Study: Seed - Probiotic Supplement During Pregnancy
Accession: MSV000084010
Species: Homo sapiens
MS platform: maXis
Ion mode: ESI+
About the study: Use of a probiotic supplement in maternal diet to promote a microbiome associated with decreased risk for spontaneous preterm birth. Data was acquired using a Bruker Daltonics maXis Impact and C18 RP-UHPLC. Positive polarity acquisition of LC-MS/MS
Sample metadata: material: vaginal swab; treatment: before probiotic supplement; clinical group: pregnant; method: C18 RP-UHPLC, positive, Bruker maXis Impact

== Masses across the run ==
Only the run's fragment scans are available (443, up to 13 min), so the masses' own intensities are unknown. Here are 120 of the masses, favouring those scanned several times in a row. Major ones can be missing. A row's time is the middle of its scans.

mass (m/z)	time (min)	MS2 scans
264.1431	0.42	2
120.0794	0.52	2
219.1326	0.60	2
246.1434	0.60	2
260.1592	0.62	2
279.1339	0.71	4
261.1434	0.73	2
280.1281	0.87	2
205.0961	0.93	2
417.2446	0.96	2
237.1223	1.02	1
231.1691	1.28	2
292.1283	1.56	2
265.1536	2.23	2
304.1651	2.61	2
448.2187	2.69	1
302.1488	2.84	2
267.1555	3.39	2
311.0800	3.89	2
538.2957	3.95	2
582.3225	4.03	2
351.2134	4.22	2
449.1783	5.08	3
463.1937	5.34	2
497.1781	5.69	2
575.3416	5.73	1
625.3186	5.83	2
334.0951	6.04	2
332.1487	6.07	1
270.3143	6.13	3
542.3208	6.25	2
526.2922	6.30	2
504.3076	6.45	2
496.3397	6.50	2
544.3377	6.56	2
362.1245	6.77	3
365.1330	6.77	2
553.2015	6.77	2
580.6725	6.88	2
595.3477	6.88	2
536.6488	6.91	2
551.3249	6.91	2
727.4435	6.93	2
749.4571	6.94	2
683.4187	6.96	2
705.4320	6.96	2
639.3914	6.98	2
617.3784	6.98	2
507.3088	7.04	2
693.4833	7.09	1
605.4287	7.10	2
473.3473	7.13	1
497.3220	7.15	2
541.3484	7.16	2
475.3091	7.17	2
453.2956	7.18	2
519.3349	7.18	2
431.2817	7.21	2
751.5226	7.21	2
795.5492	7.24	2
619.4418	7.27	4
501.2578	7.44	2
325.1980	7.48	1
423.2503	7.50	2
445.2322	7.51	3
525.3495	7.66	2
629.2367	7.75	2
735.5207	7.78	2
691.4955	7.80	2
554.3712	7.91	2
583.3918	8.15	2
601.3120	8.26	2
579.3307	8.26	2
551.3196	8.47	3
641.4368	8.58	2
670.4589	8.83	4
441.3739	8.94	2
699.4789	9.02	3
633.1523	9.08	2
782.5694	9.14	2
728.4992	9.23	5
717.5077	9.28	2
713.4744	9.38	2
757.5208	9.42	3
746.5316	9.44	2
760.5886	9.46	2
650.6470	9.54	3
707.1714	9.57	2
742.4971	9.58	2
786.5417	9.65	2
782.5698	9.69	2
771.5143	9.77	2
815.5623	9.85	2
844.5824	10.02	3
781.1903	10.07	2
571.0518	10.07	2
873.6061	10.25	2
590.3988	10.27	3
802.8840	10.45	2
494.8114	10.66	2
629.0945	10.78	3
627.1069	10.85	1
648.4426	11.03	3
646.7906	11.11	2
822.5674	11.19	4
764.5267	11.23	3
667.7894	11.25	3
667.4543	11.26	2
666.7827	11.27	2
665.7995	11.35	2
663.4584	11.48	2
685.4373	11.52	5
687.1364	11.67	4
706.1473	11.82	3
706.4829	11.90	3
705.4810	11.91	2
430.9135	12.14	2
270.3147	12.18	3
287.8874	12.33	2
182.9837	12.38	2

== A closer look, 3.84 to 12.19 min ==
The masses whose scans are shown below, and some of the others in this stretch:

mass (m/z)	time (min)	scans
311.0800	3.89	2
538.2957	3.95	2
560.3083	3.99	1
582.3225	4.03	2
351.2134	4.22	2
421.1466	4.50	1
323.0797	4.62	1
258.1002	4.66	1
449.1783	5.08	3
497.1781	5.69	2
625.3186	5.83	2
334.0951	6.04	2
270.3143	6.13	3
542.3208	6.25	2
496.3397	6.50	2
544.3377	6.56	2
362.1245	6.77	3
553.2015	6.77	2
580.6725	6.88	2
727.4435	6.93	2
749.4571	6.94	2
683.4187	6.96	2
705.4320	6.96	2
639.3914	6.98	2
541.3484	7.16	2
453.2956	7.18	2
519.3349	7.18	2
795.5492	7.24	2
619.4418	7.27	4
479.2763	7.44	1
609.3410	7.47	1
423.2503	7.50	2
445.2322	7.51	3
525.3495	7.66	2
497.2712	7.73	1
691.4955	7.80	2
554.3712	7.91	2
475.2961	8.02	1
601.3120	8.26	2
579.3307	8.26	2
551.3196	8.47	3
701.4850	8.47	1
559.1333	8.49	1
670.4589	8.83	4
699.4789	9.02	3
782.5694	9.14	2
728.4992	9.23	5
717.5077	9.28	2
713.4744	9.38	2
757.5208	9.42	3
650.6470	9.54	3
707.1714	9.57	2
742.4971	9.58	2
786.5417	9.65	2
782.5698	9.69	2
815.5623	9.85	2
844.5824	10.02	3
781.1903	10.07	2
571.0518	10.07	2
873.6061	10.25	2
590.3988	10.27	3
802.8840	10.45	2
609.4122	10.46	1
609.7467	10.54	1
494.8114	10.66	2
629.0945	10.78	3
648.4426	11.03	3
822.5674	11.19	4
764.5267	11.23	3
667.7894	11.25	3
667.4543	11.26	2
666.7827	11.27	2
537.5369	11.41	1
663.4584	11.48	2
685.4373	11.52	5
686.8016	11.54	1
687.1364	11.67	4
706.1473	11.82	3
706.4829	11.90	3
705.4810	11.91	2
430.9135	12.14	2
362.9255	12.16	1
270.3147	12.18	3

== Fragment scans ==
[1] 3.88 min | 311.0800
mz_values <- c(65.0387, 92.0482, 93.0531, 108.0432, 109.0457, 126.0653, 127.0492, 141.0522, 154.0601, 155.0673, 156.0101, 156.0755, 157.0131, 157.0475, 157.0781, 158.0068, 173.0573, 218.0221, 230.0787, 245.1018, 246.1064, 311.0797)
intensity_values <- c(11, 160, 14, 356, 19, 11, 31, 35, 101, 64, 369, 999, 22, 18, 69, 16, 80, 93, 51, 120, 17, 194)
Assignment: Likely Sulfadimethoxine, COc1cc(NS(=O)(=O)c2ccc(N)cc2)nc(OC)n1 (C12H14N4O4S, [M+H]+). (p = 0.79). Class: Benzene and substituted derivatives.
Assigned peaks:
  311.0797 precursor
  245.1018 C12H13N4O2+
  218.0221 C6H8N3O4S+ (piece *S(=O)(=O)Nc1cc(OC)nc(OC)n1)
  156.0755 C6H10N3O2+ (piece *Nc1cc(OC)nc(OC)n1)
  156.0101 C6H6NO2S+ (piece *S(=O)(=O)c1ccc(N)cc1)
  154.0601 C6H8N3O2+ (piece *Nc1cc(OC)nc(OC)n1)
  108.0432 C6H6NO+
  92.0482 C6H6N+ (piece *c1ccc(N)cc1)
Candidates for C12H14N4O4S [M+H]+, with the chance of each:
  Sulfadimethoxine, COc1cc(NS(=O)(=O)c2ccc(N)cc2)nc(OC)n1, p=0.79
  sulphamoprine, COc1cc(OC)nc(NS(=O)(=O)c2ccc(N)cc2)n1, p=0.09
  Sulfadoxine, COc1ncnc(NS(=O)(=O)c2ccc(N)cc2)c1OC, p=0.05
  other, p=0.07

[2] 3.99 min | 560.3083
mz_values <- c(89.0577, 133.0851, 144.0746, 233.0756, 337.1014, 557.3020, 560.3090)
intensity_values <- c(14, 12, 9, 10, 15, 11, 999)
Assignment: Tentative composition C27H46NO11+. A better scan would help confirm this. (p = 0.50).
Assigned peaks:
  133.0851 C6H13O3+
  89.0577 C4H9O2+

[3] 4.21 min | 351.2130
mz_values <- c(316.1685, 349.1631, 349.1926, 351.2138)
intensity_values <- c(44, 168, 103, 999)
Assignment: Tentative composition C18H32NaO5+. A better scan would help confirm this.

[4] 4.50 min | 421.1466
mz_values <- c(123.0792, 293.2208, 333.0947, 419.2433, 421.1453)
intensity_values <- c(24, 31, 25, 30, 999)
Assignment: Tentative composition C19H26NaO9+. This ion alone may not settle the call.

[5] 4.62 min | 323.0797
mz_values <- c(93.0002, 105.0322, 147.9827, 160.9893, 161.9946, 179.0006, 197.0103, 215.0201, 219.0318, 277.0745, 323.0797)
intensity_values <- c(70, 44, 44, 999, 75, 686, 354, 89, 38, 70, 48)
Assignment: Reads as metal adduct ion. (p = 0.71)

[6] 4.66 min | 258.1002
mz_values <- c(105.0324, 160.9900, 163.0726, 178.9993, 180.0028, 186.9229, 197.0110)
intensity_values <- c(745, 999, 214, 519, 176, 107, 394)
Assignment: Reads as metal adduct ion. (p = 0.55)

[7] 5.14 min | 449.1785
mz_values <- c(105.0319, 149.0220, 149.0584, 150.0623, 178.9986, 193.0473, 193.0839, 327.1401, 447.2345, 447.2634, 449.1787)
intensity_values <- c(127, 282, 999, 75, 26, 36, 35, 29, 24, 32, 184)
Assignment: Tentative composition C21H30NaO9+. A better scan would help confirm this. (p = 0.70).
Assigned peaks:
  449.1787 precursor
  149.0584 C9H9O2+
  149.0220 C8H5O3+

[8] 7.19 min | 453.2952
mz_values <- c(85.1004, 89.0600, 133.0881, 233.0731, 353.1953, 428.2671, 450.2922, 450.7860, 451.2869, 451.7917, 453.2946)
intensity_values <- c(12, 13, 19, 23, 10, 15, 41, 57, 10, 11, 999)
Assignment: Low-mass fragments fit 89.0600 C4H9O2+, 85.1004 C6H13+. No formula scored well. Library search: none.

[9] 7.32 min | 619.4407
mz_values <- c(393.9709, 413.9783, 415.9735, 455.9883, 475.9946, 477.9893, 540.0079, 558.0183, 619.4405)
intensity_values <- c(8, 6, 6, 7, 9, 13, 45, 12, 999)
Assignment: Tentative composition C31H64NaO10+. This ion alone may not settle the call.

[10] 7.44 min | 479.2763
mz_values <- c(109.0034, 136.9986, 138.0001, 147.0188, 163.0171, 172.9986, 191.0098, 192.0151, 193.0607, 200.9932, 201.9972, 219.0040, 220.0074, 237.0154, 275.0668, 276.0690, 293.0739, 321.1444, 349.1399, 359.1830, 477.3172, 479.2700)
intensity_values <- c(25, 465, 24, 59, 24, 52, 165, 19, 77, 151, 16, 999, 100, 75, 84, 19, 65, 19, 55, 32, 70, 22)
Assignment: Formula candidates: C23H44O8P+, score 0.46. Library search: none.

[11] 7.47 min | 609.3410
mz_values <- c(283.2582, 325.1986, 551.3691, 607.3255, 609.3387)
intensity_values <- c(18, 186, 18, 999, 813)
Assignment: Tentative composition C34H50NaO8+. This ion alone may not settle the call.

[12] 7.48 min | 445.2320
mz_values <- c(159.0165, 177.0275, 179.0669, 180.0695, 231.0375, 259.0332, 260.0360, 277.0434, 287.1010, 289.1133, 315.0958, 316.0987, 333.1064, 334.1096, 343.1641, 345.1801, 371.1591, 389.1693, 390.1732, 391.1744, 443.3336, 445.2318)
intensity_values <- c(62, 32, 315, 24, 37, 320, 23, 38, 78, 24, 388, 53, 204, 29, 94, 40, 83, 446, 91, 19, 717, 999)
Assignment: Tentative composition C20H39NaO7P+. (p = 0.90).
Assigned peaks:
  445.2318 precursor
  389.1693 C16H31NaO7P+
  371.1591 C16H29NaO6P+
  333.1064 C12H23NaO7P+
  315.0958 C12H21NaO6P+
  287.1010 C11H21NaO5P+
  277.0434 C8H15NaO7P+
  259.0332 C8H13NaO6P+
  177.0275 C4H11NaO4P+
  159.0165 C4H9NaO3P+

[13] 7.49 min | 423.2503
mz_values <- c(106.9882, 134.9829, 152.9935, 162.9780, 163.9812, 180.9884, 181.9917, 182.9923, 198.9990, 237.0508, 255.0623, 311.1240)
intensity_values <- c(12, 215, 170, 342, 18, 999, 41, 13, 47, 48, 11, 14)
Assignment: Tentatively dibutyl 2-dibutoxyphosphorylbutanedioate, CCCCOC(=O)CC(C(=O)OCCCC)P(=O)(OCCCC)OCCCC (C20H39O7P, [M+H]+). (p = 0.64). Class: Organic phosphonic acids and derivatives.
Assigned peaks:
  237.0508 C8H14O6P+
  180.9884 C4H6O6P+
  162.9780 C4H4O5P+
  152.9935 C3H6O5P+
  134.9829 C3H4O4P+
Candidates for C20H39O7P [M+H]+, with the chance of each:
  dibutyl 2-dibutoxyphosphorylbutanedioate, CCCCOC(=O)CC(C(=O)OCCCC)P(=O)(OCCCC)OCCCC, p=0.64
  other, p=0.36

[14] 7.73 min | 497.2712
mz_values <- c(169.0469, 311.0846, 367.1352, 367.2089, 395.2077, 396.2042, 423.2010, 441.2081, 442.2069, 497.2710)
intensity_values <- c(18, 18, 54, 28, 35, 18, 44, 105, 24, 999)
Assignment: Tentative composition C28H42NaO4S+. A better scan would help confirm this. (p = 0.73).
Assigned peaks:
  497.2710 precursor
  441.2081 C24H34NaO4S+
  367.2089 C24H31OS+
  367.1352 C20H24NaO3S+
Candidates for C28H42O4S [M+Na]+, with the chance of each:
  Lunacalcipol, C=C1C(=CC=C2CCCC3(C)C(C(C)CC=CS(=O)(=O)C(C)(C)C)=CCC23)CC(O)CC1O, p=0.37
  other, p=0.63

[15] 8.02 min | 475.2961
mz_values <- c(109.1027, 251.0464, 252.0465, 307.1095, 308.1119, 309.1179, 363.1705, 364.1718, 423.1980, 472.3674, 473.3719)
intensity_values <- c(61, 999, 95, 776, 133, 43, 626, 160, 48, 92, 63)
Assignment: C28H44O4P+; most likely C28H43O4P as [M+H]+. No structure assigned. (p = 0.89). Class: Organic phosphoric acids and derivatives.
Assigned peaks:
  363.1705 C20H28O4P+
  307.1095 C16H20O4P+

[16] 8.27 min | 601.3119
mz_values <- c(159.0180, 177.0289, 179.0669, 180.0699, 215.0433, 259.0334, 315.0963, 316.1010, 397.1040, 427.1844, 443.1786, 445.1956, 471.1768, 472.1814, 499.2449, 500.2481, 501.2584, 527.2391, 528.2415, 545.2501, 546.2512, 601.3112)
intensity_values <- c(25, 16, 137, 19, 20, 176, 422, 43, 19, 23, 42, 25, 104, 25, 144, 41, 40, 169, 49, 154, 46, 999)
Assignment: C28H51NaO10P+; most likely C28H51O10P as [M+Na]+. No structure assigned. A better scan would help confirm this. (p = 0.79).
Assigned peaks:
  601.3112 precursor
  545.2501 C24H43NaO10P+
  527.2391 C24H41NaO9P+
  471.1768 C20H33NaO9P+
  443.1786 C19H33NaO8P+
  427.1844 C19H33NaO7P+

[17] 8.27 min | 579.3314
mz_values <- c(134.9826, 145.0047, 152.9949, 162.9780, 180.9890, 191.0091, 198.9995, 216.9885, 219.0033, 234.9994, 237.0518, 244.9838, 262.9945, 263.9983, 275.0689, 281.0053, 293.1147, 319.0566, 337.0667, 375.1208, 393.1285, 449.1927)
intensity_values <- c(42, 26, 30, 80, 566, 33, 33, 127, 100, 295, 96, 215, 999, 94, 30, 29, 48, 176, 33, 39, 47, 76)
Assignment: Elutes with scan 16, and the two masses fit one molecule, C28H51O10P, as [M+Na]+ there and [M+H]+ here. The ion is then C28H52O10P+.
Assigned peaks:
  449.1927 C20H34O9P+
  393.1285 C16H26O9P+
  244.9838 C8H6O7P+
  216.9885 C7H6O6P+
  180.9890 C4H6O6P+
  162.9780 C4H4O5P+
  134.9826 C3H4O4P+
Candidates for C28H51O10P [M+H]+, with the chance of each:
  CCCCOC(=O)CC(C(=O)OCCCC)P(=O)(OCCCC)C(CC(=O)OCCCC)C(=O)OCCCC (in silico), p=0.13
  other, p=0.87

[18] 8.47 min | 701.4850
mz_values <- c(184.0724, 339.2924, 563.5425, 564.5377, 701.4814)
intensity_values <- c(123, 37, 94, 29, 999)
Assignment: Tentative composition C37H70N2O8P+. (p = 0.53)

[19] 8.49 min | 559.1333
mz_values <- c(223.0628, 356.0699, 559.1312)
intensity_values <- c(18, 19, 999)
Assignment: Reads as siloxane background ion. A better scan would help confirm this. (p = 0.93)

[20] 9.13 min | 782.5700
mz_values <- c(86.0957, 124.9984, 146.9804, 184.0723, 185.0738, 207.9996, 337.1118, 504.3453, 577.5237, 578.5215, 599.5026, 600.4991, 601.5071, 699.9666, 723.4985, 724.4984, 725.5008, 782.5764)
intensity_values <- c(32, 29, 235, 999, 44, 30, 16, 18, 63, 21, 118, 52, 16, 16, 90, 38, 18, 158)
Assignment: No formula scored well. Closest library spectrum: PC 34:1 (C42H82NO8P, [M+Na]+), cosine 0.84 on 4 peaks; too weak to name it.

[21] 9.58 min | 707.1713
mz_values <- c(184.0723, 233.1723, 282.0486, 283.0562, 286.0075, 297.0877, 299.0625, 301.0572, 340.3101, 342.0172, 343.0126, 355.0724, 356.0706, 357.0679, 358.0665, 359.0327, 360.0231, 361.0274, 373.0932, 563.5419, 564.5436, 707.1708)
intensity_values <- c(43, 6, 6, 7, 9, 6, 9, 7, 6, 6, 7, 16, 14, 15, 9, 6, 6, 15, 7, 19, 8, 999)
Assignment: Reads as siloxane background ion. A better scan would help confirm this. (p = 0.92)

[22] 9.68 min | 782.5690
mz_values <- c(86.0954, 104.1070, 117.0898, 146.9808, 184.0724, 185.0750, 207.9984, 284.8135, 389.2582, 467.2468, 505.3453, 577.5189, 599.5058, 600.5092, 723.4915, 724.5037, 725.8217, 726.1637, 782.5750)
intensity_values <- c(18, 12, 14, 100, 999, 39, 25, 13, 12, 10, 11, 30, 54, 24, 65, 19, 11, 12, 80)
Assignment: No formula scored well. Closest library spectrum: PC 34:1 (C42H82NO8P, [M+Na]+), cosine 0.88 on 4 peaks; too weak to name it.

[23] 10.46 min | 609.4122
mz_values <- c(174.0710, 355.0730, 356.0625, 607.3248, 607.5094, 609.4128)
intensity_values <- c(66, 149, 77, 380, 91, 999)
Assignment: Reads as siloxane background ion. A better scan would help confirm this. (p = 0.93)

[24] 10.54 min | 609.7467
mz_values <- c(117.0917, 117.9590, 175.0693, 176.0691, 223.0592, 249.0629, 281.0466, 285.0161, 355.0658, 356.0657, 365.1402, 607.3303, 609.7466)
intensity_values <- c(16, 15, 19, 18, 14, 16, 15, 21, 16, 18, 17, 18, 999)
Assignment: Reads as siloxane background ion. A better scan would help confirm this. (p = 0.93)

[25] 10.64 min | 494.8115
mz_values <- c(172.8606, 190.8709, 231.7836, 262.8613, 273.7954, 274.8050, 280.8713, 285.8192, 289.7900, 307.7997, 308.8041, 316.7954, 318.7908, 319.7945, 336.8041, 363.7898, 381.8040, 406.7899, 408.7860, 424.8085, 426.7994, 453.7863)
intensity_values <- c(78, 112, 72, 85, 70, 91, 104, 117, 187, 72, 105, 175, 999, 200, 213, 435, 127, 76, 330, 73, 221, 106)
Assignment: Reads as inorganic or metal-containing ion. (p = 0.80)

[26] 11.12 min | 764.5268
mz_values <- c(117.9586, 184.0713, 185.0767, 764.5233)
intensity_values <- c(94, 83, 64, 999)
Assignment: Tentative composition C43H75NO8P+. A better scan would help confirm this.

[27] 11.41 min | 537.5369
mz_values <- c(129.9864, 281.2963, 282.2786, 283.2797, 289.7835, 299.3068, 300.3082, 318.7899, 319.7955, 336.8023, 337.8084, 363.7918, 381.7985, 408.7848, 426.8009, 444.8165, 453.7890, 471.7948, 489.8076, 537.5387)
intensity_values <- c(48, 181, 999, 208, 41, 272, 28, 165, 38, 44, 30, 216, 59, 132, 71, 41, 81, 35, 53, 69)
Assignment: [M+H]+ of C34H68N2O2; a weak lead is N-[2-(hexadecanoylamino)ethyl]hexadecanamide, CCCCCCCCCCCCCCCC(=O)NCCNC(=O)CCCCCCCCCCCCCCC or something close to it. (p = 0.65). Class: Fatty Acyls.
Assigned peaks:
  299.3068 C18H39N2O+
  282.2786 C18H36NO+

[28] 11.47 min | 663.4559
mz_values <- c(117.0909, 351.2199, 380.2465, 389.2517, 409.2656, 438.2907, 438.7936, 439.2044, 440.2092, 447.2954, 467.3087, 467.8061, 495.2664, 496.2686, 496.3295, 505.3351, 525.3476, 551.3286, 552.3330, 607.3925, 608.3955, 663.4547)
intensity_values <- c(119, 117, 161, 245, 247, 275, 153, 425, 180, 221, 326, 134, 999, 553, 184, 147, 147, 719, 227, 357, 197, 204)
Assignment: Tentatively Tris(2,4-di-tert-butylphenyl)phosphate, CC(C)(C)c1ccc(OP(=O)(Oc2ccc(C(C)(C)C)cc2C(C)(C)C)Oc2ccc(C(C)(C)C)cc2C(C)(C)C)c(C(C)(C)C)c1 (C42H63O4P, [M+H]+). (p = 0.53). Class: Organic phosphoric acids and derivatives.
Assigned peaks:
  663.4547 precursor
  607.3925 C38H56O4P+
  551.3286 C34H48O4P+
  525.3476 C33H50O3P+
  505.3351 C30H50O4P+
  495.2664 C30H40O4P+
  447.2954 C27H44O3P+
  439.2044 C26H32O4P+
Candidates for C42H63O4P [M+H]+, with the chance of each:
  Tris(2,4-di-tert-butylphenyl)phosphate, CC(C)(C)c1ccc(OP(=O)(Oc2ccc(C(C)(C)C)cc2C(C)(C)C)Oc2ccc(C(C)(C)C)cc2C(C)(C)C)c(C(C)(C)C)c1, p=0.53
  tris(2,6-ditert-butylphenyl) phosphate, CC(C)(C)c1cccc(C(C)(C)C)c1OP(=O)(Oc1c(C(C)(C)C)cccc1C(C)(C)C)Oc1c(C(C)(C)C)cccc1C(C)(C)C, p=0.06
  other, p=0.41

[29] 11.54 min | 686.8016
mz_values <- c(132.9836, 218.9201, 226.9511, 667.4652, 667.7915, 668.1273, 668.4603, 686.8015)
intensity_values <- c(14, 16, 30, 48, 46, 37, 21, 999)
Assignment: Reads as inorganic or metal-containing ion. A better scan would help confirm this. (p = 0.74)

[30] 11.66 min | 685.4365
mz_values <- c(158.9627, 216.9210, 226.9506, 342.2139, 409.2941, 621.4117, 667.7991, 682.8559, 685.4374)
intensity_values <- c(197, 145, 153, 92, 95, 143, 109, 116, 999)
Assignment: Appears at about the same time as scan 28, and the two masses fit one molecule, C42H63O4P, as [M+H]+ there and [M+Na]+ here. So this ion is probably C42H63NaO4P+.

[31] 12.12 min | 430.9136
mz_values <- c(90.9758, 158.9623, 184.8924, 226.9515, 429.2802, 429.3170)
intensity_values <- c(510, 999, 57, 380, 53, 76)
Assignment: Reads as salt cluster ion. (p = 0.84)

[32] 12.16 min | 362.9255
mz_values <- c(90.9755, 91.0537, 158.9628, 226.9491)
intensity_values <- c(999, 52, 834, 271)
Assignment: Reads as salt cluster ion. (p = 0.97)

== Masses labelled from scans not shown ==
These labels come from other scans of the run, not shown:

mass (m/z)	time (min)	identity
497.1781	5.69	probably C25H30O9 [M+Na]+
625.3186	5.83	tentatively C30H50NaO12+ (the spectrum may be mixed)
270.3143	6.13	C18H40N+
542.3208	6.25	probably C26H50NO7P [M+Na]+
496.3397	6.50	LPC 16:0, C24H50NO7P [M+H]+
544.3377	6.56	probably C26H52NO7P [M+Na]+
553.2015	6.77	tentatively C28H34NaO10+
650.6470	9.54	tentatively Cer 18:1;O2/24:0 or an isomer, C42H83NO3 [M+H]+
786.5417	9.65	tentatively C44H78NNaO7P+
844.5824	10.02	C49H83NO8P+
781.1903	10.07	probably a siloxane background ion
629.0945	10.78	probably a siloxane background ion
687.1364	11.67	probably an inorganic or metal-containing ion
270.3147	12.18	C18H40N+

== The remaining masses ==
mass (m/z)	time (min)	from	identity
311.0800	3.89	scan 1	likely Sulfadimethoxine, C12H14N4O4S [M+H]+, often an added standard
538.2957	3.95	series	likely a PEG-type polymer or detergent, in a series 44.026 Da apart in neutral mass
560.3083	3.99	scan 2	tentatively C27H46NO11+, in a PEG-type series, so probably a contaminant
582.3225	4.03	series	likely a PEG-type polymer or detergent, in a series 44.026 Da apart in neutral mass
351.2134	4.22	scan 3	tentatively C18H32NaO5+
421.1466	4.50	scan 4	tentatively C19H26NaO9+
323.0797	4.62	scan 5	probably a metal adduct ion
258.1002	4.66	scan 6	probably a metal adduct ion
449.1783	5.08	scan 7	tentatively C21H30NaO9+
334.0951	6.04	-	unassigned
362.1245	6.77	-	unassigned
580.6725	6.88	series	likely a PEG-type polymer or detergent, in a series 44.026 Da apart in neutral mass
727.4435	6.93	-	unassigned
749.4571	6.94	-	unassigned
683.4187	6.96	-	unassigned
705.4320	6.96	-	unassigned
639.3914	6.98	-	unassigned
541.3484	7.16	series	likely a PEG-type polymer or detergent, in a series 44.026 Da apart in neutral mass
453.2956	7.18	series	likely a PEG-type polymer or detergent, in a series 44.026 Da apart in neutral mass
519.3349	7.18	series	likely a PEG-type polymer or detergent, in a series 44.026 Da apart in neutral mass
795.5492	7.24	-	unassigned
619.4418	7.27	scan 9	tentatively C31H64NaO10+
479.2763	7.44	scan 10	unassigned
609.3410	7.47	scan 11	tentatively C34H50NaO8+
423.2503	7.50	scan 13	tentatively dibutyl 2-dibutoxyphosphorylbutanedioate, C20H39O7P [M+H]+, usually a lab contaminant
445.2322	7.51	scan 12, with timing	probably [M+Na]+ of the molecule that gives 423.2503 (tentatively dibutyl 2-dibutoxyphosphorylbutanedioate), usually a lab contaminant
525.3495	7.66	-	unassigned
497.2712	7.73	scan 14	tentatively C28H42NaO4S+
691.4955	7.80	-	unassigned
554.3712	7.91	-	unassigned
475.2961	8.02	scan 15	probably C28H43O4P [M+H]+
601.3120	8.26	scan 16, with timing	probably [M+Na]+ of the molecule that gives 579.3307 (C28H51O10P)
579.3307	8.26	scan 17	probably C28H51O10P [M+H]+
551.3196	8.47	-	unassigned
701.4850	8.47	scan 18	tentatively C37H70N2O8P+
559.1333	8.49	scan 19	probably a siloxane background ion
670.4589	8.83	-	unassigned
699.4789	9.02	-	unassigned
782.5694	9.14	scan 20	unassigned
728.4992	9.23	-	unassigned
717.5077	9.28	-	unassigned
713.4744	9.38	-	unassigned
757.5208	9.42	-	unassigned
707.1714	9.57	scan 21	probably a siloxane background ion
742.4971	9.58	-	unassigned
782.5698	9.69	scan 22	unassigned
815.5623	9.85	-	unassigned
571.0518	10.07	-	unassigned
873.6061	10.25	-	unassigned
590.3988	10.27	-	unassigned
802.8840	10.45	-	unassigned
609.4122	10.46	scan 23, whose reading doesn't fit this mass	unassigned
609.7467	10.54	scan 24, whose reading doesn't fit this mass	unassigned
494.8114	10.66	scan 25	probably an inorganic or metal-containing ion
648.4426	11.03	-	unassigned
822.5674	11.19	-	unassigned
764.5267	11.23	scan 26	tentatively C43H75NO8P+
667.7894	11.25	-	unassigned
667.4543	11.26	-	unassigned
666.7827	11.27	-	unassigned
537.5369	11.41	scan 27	tentatively N-[2-(hexadecanoylamino)ethyl]hexadecanamide or an isomer, C34H68N2O2 [M+H]+, usually a lab contaminant
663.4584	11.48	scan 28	tentatively Tris(2,4-di-tert-butylphenyl)phosphate, C42H63O4P [M+H]+, usually a lab contaminant
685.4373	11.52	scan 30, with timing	probably [M+Na]+ of the molecule that gives 663.4584 (tentatively Tris(2,4-di-tert-butylphenyl)phosphate), usually a lab contaminant
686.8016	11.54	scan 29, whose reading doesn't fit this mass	unassigned
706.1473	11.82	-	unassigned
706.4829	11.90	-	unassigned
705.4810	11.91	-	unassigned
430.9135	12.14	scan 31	probably a salt cluster ion
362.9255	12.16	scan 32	probably a salt cluster ion

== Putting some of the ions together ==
- At 7.50 min, 2 masses probably come from one molecule, tentatively dibutyl 2-dibutoxyphosphorylbutanedioate (C20H39O7P), usually a lab contaminant: 423.2503 [M+H]+ and 445.2322 [M+Na]+.
- At 8.26 min, 2 masses probably come from one molecule, C28H51O10P: 579.3307 [M+H]+ and 601.3120 [M+Na]+.
- At 11.48 min, 2 masses probably come from one molecule, tentatively Tris(2,4-di-tert-butylphenyl)phosphate (C42H63O4P), usually a lab contaminant: 663.4584 [M+H]+ and 685.4373 [M+Na]+.